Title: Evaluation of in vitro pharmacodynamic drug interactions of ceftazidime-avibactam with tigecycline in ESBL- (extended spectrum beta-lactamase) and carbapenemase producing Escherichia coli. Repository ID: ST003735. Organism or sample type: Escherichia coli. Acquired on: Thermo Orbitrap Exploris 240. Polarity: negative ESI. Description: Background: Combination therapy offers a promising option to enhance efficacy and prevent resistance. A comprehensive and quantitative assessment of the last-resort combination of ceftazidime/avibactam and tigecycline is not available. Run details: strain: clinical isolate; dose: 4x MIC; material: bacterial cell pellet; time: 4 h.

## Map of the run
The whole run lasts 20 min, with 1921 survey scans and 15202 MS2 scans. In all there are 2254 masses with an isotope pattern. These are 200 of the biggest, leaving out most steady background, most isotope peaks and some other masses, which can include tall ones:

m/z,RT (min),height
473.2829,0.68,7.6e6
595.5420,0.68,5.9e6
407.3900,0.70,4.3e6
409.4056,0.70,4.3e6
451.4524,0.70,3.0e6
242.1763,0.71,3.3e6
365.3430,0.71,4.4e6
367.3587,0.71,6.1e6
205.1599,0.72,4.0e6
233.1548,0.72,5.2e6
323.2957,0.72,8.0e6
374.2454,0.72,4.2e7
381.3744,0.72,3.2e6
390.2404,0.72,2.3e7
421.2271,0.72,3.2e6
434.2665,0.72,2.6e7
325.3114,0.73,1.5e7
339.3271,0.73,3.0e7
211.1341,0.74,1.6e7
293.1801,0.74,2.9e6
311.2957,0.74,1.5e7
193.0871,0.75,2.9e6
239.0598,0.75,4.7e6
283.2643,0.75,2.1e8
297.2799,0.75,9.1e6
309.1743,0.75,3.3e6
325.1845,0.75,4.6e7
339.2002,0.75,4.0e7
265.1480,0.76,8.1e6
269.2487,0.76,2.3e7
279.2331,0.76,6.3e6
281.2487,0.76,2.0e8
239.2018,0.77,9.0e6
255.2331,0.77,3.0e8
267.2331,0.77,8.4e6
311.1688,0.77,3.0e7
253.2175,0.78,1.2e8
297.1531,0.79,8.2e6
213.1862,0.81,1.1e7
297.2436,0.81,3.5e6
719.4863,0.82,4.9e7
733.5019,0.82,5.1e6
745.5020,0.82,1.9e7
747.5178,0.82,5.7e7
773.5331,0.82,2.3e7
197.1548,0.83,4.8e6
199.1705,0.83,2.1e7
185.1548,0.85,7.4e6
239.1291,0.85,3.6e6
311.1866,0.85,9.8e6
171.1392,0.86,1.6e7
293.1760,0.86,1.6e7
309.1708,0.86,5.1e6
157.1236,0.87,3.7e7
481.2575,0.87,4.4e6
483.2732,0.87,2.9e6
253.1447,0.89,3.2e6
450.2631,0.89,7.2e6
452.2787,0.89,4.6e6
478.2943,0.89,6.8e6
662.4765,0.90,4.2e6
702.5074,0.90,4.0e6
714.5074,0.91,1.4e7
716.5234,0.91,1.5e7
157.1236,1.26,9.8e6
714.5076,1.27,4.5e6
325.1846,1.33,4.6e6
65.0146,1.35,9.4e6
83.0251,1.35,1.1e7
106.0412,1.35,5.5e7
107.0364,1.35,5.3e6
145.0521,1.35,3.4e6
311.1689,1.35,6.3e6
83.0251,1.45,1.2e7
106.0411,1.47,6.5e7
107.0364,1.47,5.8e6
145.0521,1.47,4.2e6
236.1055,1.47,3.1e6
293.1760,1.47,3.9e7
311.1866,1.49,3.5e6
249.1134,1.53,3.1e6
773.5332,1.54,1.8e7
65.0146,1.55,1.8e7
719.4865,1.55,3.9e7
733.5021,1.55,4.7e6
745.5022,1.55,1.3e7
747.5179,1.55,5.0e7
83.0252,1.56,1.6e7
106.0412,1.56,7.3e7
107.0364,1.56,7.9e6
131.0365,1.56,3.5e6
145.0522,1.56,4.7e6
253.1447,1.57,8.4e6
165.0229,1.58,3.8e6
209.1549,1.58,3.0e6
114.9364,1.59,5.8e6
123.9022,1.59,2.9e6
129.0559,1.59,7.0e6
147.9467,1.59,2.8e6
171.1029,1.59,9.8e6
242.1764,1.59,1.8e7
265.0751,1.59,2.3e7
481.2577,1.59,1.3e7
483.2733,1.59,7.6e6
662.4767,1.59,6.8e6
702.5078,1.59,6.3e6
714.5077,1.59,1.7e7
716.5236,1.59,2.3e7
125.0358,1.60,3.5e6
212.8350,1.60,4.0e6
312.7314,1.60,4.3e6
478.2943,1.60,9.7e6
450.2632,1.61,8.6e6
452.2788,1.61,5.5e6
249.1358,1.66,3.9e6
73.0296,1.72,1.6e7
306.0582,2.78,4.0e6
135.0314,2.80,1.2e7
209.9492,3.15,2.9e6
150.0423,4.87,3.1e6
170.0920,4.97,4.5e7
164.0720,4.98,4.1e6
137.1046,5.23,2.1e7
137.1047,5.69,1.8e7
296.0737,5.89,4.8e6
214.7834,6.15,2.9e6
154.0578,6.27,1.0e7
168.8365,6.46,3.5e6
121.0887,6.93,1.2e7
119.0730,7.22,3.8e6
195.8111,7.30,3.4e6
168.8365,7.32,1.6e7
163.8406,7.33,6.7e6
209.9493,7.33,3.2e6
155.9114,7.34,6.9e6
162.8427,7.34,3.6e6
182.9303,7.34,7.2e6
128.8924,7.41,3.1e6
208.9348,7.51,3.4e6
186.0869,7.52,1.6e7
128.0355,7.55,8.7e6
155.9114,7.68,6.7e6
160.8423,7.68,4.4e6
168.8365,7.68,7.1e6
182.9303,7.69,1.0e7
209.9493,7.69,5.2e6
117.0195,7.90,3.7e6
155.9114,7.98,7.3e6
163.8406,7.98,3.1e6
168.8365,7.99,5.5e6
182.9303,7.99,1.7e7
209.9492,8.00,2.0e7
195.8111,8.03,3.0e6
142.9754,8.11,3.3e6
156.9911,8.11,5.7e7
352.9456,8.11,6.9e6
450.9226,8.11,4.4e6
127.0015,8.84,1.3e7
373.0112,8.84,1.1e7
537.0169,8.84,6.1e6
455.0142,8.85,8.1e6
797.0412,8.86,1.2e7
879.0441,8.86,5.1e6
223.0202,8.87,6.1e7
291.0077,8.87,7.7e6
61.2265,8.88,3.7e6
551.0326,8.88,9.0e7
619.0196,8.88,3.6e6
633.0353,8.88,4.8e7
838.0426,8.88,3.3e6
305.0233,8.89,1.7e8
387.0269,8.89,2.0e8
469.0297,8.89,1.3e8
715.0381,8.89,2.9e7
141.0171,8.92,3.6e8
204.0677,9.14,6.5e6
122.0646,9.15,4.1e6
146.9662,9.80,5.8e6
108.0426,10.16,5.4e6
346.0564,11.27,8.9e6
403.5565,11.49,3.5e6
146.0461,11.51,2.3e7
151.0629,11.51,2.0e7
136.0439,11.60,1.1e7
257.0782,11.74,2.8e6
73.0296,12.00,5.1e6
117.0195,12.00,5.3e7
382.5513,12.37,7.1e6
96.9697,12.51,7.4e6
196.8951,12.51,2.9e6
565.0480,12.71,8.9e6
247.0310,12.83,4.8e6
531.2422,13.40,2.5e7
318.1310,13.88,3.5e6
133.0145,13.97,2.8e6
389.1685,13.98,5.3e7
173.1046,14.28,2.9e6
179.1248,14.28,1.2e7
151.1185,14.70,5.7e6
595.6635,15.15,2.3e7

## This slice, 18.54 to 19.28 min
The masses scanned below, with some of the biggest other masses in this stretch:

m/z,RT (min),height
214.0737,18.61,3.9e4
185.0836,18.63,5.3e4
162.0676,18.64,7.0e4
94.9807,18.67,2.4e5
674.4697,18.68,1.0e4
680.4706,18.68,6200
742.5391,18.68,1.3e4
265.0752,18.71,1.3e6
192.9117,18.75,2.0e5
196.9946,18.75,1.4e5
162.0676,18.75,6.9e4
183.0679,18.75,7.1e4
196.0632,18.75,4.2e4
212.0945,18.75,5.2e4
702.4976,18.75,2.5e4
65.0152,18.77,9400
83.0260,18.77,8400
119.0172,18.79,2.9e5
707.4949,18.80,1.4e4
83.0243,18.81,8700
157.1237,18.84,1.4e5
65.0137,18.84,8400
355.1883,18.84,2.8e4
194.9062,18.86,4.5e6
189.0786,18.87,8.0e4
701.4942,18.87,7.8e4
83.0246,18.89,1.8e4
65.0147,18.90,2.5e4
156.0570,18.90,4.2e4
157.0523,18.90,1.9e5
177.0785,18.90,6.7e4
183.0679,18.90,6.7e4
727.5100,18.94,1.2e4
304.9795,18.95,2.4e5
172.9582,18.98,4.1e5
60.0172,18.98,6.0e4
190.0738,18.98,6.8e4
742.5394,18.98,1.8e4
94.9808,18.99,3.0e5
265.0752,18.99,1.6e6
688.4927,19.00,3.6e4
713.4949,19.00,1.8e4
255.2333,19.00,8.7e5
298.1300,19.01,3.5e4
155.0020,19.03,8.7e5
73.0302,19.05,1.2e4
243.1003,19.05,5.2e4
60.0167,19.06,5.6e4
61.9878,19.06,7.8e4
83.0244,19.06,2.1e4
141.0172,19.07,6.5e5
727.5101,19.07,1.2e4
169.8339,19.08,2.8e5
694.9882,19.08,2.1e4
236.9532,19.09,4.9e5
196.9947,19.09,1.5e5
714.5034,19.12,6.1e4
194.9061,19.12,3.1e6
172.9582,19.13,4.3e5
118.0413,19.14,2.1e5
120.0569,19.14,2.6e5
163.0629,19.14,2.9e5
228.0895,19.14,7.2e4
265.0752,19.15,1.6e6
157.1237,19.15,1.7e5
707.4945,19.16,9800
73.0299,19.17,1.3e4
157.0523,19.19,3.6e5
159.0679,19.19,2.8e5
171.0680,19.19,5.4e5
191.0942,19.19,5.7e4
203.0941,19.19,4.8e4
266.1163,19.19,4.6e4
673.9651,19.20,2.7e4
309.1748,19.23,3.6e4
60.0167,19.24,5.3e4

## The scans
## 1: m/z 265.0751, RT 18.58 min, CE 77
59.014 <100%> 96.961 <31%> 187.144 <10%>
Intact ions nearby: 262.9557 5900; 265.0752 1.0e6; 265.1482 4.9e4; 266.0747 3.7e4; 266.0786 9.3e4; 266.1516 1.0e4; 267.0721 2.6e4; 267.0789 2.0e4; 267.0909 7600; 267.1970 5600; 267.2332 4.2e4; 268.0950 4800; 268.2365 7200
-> Ion C10H17O6S-, likely [M-H]- of C10H18O6S; structure open.
Fragment ions:
96.961 HO4S- (C10H16O2 lost)
59.014 C2H3O2-

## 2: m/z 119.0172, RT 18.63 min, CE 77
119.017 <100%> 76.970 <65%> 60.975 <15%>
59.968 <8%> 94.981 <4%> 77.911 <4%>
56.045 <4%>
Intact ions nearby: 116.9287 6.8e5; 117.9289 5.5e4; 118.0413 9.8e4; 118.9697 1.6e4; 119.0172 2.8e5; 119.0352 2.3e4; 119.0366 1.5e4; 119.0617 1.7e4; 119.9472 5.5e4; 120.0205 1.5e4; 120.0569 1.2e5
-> Best ion formula, uncertain: C4H7O2S-.
Fragment ions:
119.017 precursor
76.970 CHO2S- (C3H6 lost)
60.975 CHOS- (C3H6O lost)

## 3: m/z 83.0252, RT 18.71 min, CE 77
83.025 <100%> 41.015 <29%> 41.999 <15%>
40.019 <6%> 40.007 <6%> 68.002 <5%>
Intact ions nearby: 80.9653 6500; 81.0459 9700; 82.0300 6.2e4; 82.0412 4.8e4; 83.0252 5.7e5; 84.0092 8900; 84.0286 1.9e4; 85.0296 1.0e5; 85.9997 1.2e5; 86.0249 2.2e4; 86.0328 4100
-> The ion is C3H3N2O-.
Fragment ions:
83.025 precursor
68.002 C2N2O-•
41.999 CNO- (C2H3N lost)
40.019 C2H2N- (HNCO lost)

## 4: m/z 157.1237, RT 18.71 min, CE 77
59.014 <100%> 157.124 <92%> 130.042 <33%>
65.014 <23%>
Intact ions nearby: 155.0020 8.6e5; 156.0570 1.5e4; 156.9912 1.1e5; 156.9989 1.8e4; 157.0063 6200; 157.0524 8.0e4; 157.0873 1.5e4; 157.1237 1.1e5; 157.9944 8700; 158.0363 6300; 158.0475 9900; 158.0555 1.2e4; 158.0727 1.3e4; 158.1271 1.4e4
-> Ion C9H17O2-, likely [M-H]- of C9H18O2; structure open.
Fragment ions:
157.124 precursor
59.014 C2H3O2- (C7H14 lost)

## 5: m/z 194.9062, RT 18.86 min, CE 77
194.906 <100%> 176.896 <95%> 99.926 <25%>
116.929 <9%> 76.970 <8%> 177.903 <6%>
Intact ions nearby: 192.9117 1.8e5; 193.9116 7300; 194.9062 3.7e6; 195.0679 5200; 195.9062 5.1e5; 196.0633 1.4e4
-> Likely inorganic or metal-containing ion.

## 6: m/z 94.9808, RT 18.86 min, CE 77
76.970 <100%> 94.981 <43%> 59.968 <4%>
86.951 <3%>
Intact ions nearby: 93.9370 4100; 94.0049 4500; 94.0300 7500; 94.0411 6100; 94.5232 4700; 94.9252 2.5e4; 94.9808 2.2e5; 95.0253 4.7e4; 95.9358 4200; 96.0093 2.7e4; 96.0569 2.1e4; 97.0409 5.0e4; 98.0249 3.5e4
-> Ion CH3O3S-, likely [M-H]- of CH4O3S; structure open. This scan alone may not settle the call.
Fragment ions:
94.981 precursor
76.970 CHO2S- (H2O lost)
Candidates for CH4O3S [M-H]-, with the chance of each:
Methanesulfonic acid, CS(=O)(=O)O (29%)
C=S(=O)(O)O (5%)
hydroxymethanesulfinic acid, O=S(O)CO (3%)
something else (63%)

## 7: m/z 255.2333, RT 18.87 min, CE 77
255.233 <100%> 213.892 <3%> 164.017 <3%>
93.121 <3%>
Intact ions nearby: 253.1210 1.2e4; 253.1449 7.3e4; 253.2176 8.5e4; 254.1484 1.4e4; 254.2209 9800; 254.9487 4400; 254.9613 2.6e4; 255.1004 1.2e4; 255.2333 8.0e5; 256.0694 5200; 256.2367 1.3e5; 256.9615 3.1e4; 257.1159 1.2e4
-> The ion is C16H31O2-.

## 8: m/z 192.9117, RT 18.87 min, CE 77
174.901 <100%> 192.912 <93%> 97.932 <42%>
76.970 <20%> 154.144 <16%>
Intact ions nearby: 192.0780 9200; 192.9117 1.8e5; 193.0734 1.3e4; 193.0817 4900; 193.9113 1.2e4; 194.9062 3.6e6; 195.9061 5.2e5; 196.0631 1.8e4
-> Likely inorganic or metal-containing ion. This scan alone may not settle the call.

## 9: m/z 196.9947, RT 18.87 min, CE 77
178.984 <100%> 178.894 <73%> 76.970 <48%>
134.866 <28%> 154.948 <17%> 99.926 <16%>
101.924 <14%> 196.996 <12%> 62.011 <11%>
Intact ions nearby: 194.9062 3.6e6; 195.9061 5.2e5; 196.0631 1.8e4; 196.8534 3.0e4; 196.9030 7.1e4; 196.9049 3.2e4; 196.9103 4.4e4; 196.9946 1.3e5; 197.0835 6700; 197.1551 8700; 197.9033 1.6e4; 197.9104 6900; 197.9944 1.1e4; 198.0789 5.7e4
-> Likely inorganic or metal-containing ion. The spectrum may be mixed.

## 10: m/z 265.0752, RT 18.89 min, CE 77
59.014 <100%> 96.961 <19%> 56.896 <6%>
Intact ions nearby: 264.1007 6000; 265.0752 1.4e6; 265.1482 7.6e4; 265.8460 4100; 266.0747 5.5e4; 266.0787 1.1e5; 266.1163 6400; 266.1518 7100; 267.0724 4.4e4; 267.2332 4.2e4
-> Best ion formula, uncertain: C10H17O6S-.
Fragment ions:
96.961 HO4S- (C10H16O2 lost)
59.014 C2H3O2-

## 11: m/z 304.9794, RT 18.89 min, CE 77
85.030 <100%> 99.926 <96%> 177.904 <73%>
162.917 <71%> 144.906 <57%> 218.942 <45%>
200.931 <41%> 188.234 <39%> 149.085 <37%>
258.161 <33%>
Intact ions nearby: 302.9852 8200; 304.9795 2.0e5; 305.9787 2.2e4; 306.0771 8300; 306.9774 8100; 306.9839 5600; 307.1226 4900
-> Likely inorganic or metal-containing ion.

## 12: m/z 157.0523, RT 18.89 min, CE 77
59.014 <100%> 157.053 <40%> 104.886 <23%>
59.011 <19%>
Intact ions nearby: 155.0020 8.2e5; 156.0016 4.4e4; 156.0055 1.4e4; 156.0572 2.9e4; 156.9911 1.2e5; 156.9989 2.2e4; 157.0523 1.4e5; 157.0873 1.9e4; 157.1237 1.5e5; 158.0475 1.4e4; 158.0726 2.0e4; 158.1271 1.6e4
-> The ion is C8H5N4-. This scan alone may not settle the call. The spectrum may be mixed.

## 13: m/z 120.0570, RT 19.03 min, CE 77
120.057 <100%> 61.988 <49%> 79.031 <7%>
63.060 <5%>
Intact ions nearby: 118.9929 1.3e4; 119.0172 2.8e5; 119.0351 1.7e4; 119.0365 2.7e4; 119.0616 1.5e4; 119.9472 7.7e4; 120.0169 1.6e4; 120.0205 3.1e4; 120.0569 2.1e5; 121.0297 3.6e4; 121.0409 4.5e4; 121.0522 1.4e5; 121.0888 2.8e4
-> The ion is C6H6N3-. This scan alone may not settle the call.

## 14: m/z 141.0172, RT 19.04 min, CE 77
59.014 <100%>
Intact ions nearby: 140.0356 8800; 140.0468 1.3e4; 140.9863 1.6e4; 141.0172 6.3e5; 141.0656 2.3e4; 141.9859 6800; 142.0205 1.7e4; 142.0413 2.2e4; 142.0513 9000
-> Best ion formula, uncertain: C4H4F3O2-.
Fragment ions:
59.014 C2H3O2- (C2HF3 lost)
Candidates for C4H5F3O2 [M-H]-, with the chance of each:
CCOC(=O)C(F)(F)F (26%)
something else (74%)

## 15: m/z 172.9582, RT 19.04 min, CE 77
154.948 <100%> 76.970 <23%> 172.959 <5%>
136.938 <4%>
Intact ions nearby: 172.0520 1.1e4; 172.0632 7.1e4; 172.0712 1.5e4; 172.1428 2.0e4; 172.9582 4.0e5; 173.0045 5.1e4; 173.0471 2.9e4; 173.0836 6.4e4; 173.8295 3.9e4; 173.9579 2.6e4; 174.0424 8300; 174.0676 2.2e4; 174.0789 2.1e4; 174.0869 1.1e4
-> Best ion formula, uncertain: C2H5O5S2-. This scan alone may not settle the call.
Fragment ions:
172.959 precursor
154.948 C2H3O4S2- (H2O lost)
76.970 CHO2S- (CH4O3S lost)

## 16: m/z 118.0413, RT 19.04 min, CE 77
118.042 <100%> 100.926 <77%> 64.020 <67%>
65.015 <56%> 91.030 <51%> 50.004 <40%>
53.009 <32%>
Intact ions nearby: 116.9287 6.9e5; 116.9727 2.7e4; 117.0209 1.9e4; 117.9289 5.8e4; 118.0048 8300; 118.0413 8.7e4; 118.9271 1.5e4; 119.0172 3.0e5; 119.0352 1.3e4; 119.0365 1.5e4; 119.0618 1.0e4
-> Ion C6H4N3-, likely [M-H]- of C6H5N3; structure open.
Fragment ions:
118.042 precursor
91.030 C5H3N2- (HCN lost)
65.015 C3HN2- (C3H3N lost)
64.020 C4H2N- (C2H2N2 lost)
50.004 C3N- (C3H4N2 lost)
Candidates for C6H5N3 [M-H]-, with the chance of each:
1H-imidazo[4,5-b]pyridine, c1cnc2nc[nH]c2c1 (28%)
something else (72%)

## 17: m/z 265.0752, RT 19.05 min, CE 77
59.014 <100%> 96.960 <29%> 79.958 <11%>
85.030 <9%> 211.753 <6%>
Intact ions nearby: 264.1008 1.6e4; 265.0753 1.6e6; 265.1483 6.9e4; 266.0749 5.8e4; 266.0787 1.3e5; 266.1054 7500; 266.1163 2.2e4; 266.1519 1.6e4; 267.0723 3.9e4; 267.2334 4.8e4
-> The ion is C10H17O6S-. This scan alone may not settle the call.
Fragment ions:
96.960 HO4S- (C10H16O2 lost)
85.030 C4H5O2- (C6H12O4S lost)
59.014 C2H3O2-

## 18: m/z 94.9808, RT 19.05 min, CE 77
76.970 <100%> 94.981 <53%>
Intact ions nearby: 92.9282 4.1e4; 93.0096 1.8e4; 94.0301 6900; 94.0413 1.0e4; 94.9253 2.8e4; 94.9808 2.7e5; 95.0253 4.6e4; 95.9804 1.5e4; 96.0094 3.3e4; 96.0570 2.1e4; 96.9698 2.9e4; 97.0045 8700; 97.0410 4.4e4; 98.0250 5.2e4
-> Ion CH3O3S-, likely [M-H]- of CH4O3S; structure open. This scan alone may not settle the call.
Fragment ions:
94.981 precursor
76.970 CHO2S- (H2O lost)
Candidates for CH4O3S [M-H]-, with the chance of each:
Methanesulfonic acid, CS(=O)(=O)O (29%)
C=S(=O)(O)O (4%)
something else (67%)

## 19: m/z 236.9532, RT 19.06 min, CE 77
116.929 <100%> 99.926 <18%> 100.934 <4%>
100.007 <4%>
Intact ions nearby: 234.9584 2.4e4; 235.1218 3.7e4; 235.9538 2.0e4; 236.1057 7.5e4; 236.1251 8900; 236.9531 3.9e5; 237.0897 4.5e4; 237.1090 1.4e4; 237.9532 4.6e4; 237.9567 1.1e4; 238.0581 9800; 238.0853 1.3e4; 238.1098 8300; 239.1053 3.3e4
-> Likely inorganic or metal-containing ion. This scan alone may not settle the call.

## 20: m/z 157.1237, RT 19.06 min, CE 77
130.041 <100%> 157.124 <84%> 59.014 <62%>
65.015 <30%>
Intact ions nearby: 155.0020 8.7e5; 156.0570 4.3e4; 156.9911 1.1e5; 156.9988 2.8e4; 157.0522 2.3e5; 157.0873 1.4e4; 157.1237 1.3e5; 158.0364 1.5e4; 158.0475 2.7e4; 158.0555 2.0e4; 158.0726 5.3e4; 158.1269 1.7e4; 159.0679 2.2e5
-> Ion C9H17O2-, likely [M-H]- of C9H18O2; structure open. The spectrum may be mixed.

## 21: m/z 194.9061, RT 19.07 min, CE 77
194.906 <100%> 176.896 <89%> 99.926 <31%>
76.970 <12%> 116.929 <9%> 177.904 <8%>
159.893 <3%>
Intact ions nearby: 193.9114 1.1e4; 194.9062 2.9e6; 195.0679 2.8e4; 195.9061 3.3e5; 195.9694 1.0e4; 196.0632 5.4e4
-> Likely inorganic or metal-containing ion.

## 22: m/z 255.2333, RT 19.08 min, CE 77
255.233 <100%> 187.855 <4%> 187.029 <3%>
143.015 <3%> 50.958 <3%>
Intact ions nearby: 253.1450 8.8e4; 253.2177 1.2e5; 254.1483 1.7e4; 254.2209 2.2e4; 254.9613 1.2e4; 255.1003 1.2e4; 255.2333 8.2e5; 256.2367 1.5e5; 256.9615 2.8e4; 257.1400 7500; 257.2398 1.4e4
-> The ion is C16H31O2-.

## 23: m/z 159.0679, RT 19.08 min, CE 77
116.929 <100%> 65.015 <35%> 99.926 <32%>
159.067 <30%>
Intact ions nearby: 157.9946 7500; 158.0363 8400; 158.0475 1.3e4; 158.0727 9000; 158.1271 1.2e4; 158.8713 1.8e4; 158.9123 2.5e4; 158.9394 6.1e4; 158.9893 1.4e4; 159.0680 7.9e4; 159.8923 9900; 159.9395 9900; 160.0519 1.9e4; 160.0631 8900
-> Best ion formula, uncertain: C7H11O4-. Some main peaks are unassigned, so the spectrum may be mixed. The spectrum may be mixed.

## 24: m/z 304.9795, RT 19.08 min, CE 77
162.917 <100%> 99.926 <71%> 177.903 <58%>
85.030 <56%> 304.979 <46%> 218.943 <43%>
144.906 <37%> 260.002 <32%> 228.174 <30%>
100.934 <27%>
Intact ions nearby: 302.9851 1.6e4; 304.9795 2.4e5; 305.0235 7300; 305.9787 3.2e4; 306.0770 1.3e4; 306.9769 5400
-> Likely inorganic or metal-containing ion.

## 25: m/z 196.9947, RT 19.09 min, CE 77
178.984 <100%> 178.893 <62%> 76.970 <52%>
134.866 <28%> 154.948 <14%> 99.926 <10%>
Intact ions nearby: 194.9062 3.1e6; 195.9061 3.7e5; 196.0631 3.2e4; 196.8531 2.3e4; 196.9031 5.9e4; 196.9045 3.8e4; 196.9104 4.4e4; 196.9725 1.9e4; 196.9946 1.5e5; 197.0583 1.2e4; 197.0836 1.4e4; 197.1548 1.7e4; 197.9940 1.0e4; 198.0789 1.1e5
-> Likely inorganic or metal-containing ion. The spectrum may be mixed.

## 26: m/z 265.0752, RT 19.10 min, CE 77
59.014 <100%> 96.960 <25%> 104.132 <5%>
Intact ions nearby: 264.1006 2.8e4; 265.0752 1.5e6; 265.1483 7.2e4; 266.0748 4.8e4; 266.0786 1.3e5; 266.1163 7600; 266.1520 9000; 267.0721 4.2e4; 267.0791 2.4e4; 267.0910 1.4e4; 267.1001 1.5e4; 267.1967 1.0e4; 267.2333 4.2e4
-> Best ion formula, uncertain: C10H17O6S-.
Fragment ions:
96.960 HO4S- (C10H16O2 lost)
59.014 C2H3O2-

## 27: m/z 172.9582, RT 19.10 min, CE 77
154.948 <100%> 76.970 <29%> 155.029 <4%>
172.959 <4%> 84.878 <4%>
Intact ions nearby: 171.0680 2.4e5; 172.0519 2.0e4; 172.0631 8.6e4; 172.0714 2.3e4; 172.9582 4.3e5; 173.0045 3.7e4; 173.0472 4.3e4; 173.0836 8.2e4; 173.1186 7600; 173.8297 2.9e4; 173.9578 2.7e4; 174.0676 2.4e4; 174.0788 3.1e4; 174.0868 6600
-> Best ion formula, uncertain: C2H5O5S2-. This scan alone may not settle the call.
Fragment ions:
172.959 precursor
154.948 C2H3O4S2- (H2O lost)
76.970 CHO2S- (CH4O3S lost)

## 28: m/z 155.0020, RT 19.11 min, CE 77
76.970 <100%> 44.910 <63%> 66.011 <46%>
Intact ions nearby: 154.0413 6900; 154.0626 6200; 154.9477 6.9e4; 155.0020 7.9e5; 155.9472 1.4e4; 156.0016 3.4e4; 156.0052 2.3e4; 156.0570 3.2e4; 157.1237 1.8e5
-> Best ion formula, uncertain: C3H7O5S-.

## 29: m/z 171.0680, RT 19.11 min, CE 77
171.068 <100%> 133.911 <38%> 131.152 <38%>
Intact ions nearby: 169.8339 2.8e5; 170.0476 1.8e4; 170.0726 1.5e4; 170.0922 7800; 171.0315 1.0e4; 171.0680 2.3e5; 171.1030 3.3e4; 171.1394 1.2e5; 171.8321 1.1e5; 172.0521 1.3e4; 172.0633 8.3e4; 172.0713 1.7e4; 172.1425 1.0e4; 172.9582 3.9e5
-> The ion is C9H7N4-. This scan alone may not settle the call.

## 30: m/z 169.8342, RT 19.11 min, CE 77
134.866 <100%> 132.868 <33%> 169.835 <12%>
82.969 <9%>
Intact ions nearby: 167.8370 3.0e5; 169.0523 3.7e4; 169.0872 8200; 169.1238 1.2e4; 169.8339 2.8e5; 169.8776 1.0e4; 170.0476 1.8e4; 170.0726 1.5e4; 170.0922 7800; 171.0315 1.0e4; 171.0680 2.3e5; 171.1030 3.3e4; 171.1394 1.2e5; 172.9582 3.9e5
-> Likely inorganic or metal-containing ion. This scan alone may not settle the call.

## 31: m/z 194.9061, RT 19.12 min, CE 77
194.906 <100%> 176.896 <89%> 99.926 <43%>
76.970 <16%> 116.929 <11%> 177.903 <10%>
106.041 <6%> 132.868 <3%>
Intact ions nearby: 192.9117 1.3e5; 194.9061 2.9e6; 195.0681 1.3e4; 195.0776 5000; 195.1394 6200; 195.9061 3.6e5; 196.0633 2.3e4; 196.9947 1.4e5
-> Likely inorganic or metal-containing ion.

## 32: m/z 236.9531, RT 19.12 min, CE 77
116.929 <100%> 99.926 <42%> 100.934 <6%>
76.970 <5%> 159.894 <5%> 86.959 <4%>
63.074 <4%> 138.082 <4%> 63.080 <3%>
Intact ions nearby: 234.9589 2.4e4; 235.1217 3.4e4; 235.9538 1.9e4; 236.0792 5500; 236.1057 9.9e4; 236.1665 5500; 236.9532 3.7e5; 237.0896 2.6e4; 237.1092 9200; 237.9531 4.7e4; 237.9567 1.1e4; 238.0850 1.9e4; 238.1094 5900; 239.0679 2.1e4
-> Likely inorganic or metal-containing ion. This scan alone may not settle the call.

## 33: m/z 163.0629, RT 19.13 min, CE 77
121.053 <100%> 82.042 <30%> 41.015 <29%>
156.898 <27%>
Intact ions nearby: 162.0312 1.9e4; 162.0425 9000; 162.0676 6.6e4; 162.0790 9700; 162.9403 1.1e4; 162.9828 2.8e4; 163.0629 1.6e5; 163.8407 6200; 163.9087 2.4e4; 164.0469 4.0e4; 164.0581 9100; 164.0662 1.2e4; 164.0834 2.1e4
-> Ion C7H7N4O-, likely [M-H]- of C7H8N4O; structure open.
Fragment ions:
121.053 C5H5N4- (C2H2O lost)
82.042 C3H4N3- (C4H3NO lost)

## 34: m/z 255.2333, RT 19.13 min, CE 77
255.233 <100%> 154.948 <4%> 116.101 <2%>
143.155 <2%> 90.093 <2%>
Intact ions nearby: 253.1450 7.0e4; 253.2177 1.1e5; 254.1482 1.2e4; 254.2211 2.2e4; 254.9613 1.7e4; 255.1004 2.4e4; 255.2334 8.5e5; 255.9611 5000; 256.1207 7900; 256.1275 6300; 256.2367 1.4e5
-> The ion is C16H31O2-.

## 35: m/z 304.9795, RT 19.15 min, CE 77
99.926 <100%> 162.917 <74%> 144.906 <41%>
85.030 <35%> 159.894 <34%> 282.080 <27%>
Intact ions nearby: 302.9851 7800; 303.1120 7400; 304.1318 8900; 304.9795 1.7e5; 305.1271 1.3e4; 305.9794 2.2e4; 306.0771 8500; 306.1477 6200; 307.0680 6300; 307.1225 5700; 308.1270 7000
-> Likely inorganic or metal-containing ion.

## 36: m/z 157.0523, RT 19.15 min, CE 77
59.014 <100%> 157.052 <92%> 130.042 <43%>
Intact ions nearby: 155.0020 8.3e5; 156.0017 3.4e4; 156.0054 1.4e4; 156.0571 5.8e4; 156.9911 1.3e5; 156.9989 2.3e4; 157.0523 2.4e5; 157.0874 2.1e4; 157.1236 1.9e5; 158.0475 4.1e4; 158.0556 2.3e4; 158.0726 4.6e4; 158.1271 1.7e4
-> The ion is C8H5N4-. This scan alone may not settle the call. The spectrum may be mixed.

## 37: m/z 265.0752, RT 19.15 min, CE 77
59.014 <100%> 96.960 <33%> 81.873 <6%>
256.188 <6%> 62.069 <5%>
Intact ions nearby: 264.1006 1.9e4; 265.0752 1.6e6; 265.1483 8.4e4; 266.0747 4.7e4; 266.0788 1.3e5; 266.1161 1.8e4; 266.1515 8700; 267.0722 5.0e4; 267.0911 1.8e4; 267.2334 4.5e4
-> Best ion formula, uncertain: C10H17O6S-.
Fragment ions:
96.960 HO4S- (C10H16O2 lost)
59.014 C2H3O2-

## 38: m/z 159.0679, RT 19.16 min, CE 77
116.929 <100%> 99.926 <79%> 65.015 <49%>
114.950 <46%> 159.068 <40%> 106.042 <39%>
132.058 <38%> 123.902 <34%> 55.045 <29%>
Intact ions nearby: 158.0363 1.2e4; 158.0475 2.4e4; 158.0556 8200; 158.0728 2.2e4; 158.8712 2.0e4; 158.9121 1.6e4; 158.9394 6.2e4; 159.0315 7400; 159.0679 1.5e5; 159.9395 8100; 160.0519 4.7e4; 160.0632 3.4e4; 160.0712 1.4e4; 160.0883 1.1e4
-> Best ion formula, uncertain: C8H7N4-. This scan alone may not settle the call. Some main peaks are unassigned, so the spectrum may be mixed.

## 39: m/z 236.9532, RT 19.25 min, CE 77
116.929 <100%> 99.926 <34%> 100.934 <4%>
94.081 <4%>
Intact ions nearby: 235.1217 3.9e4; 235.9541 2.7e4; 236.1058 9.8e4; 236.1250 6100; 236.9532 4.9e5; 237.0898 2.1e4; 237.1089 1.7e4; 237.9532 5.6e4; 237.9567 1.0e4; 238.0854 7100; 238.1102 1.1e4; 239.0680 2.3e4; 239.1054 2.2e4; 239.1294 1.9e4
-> Likely inorganic or metal-containing ion. This scan alone may not settle the call.

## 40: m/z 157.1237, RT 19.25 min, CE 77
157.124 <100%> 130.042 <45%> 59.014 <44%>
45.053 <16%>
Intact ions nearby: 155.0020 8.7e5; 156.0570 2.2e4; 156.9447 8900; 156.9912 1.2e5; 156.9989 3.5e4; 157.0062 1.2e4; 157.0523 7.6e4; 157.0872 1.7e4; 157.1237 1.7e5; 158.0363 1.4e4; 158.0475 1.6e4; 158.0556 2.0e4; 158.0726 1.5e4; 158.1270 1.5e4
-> Ion C9H17O2-, likely [M-H]- of C9H18O2; structure open. The spectrum may be mixed.

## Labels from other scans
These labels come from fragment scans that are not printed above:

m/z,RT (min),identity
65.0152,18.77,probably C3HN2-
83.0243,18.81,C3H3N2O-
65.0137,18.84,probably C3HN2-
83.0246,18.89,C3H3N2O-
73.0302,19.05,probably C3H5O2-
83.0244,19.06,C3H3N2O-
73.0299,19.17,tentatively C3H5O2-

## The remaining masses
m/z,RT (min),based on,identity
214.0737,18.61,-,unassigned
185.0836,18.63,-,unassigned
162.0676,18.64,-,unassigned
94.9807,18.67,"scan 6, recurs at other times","probably CH4O3S [M-H]- (perhaps background, or a peak's tail)"
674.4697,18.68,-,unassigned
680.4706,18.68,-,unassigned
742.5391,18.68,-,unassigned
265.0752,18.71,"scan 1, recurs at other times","probably C10H18O6S [M-H]- (perhaps background, or a peak's tail)"
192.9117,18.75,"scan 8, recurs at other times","probably an inorganic or metal-containing ion (perhaps background, or a peak's tail)"
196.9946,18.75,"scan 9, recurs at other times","probably an inorganic or metal-containing ion (perhaps background, or a peak's tail)"
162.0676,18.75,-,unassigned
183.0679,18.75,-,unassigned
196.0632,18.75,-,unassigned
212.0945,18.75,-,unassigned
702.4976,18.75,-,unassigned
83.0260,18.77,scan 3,C3H3N2O-
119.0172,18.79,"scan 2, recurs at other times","tentatively C4H7O2S- (perhaps background, or a peak's tail)"
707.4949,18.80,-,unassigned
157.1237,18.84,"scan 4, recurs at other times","probably C9H18O2 [M-H]- (perhaps background, or a peak's tail)"
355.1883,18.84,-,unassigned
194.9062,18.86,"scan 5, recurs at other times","probably an inorganic or metal-containing ion (perhaps background, or a peak's tail)"
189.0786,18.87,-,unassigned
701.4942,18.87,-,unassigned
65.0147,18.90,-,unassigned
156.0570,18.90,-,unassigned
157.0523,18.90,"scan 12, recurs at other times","probably C8H5N4- (the spectrum may be mixed) (perhaps background, or a peak's tail)"
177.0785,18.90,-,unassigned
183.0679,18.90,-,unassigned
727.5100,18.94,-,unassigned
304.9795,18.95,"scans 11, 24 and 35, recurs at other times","probably an inorganic or metal-containing ion (perhaps background, or a peak's tail)"
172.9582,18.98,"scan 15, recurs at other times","tentatively C2H5O5S2- (perhaps background, or a peak's tail)"
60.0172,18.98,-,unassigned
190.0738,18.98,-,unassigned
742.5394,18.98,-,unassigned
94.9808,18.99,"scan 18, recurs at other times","probably CH4O3S [M-H]- (perhaps background, or a peak's tail)"
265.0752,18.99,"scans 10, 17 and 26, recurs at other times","tentatively C10H17O6S- (perhaps background, or a peak's tail)"
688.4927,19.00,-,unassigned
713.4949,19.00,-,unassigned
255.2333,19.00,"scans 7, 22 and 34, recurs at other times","probably C16H31O2- (perhaps background, or a peak's tail)"
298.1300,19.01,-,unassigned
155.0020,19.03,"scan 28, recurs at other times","tentatively C3H7O5S- (perhaps background, or a peak's tail)"
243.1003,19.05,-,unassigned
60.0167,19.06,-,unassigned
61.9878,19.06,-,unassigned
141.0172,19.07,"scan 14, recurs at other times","tentatively C4H4F3O2- (perhaps background, or a peak's tail)"
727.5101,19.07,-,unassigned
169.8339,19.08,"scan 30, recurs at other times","probably an inorganic or metal-containing ion (perhaps background, or a peak's tail)"
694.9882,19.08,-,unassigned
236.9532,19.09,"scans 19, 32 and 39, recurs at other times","probably an inorganic or metal-containing ion (perhaps background, or a peak's tail)"
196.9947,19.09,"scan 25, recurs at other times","probably an inorganic or metal-containing ion (perhaps background, or a peak's tail)"
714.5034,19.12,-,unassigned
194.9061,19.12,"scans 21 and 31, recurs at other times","probably an inorganic or metal-containing ion (perhaps background, or a peak's tail)"
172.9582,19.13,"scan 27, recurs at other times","tentatively C2H5O5S2- (perhaps background, or a peak's tail)"
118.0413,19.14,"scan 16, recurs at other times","probably C6H5N3 [M-H]- (perhaps background, or a peak's tail)"
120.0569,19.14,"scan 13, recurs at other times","probably C6H6N3- (perhaps background, or a peak's tail)"
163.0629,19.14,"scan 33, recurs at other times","probably C7H8N4O [M-H]- (perhaps background, or a peak's tail)"
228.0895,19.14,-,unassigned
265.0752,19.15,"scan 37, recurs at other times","tentatively C10H17O6S- (perhaps background, or a peak's tail)"
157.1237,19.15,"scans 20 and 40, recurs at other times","probably C9H18O2 [M-H]- (the spectrum may be mixed) (perhaps background, or a peak's tail)"
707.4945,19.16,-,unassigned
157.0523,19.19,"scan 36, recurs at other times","probably C8H5N4- (the spectrum may be mixed) (perhaps background, or a peak's tail)"
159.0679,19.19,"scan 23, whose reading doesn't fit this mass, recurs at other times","unassigned (perhaps background, or a peak's tail)"
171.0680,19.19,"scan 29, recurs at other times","probably C9H7N4- (perhaps background, or a peak's tail)"
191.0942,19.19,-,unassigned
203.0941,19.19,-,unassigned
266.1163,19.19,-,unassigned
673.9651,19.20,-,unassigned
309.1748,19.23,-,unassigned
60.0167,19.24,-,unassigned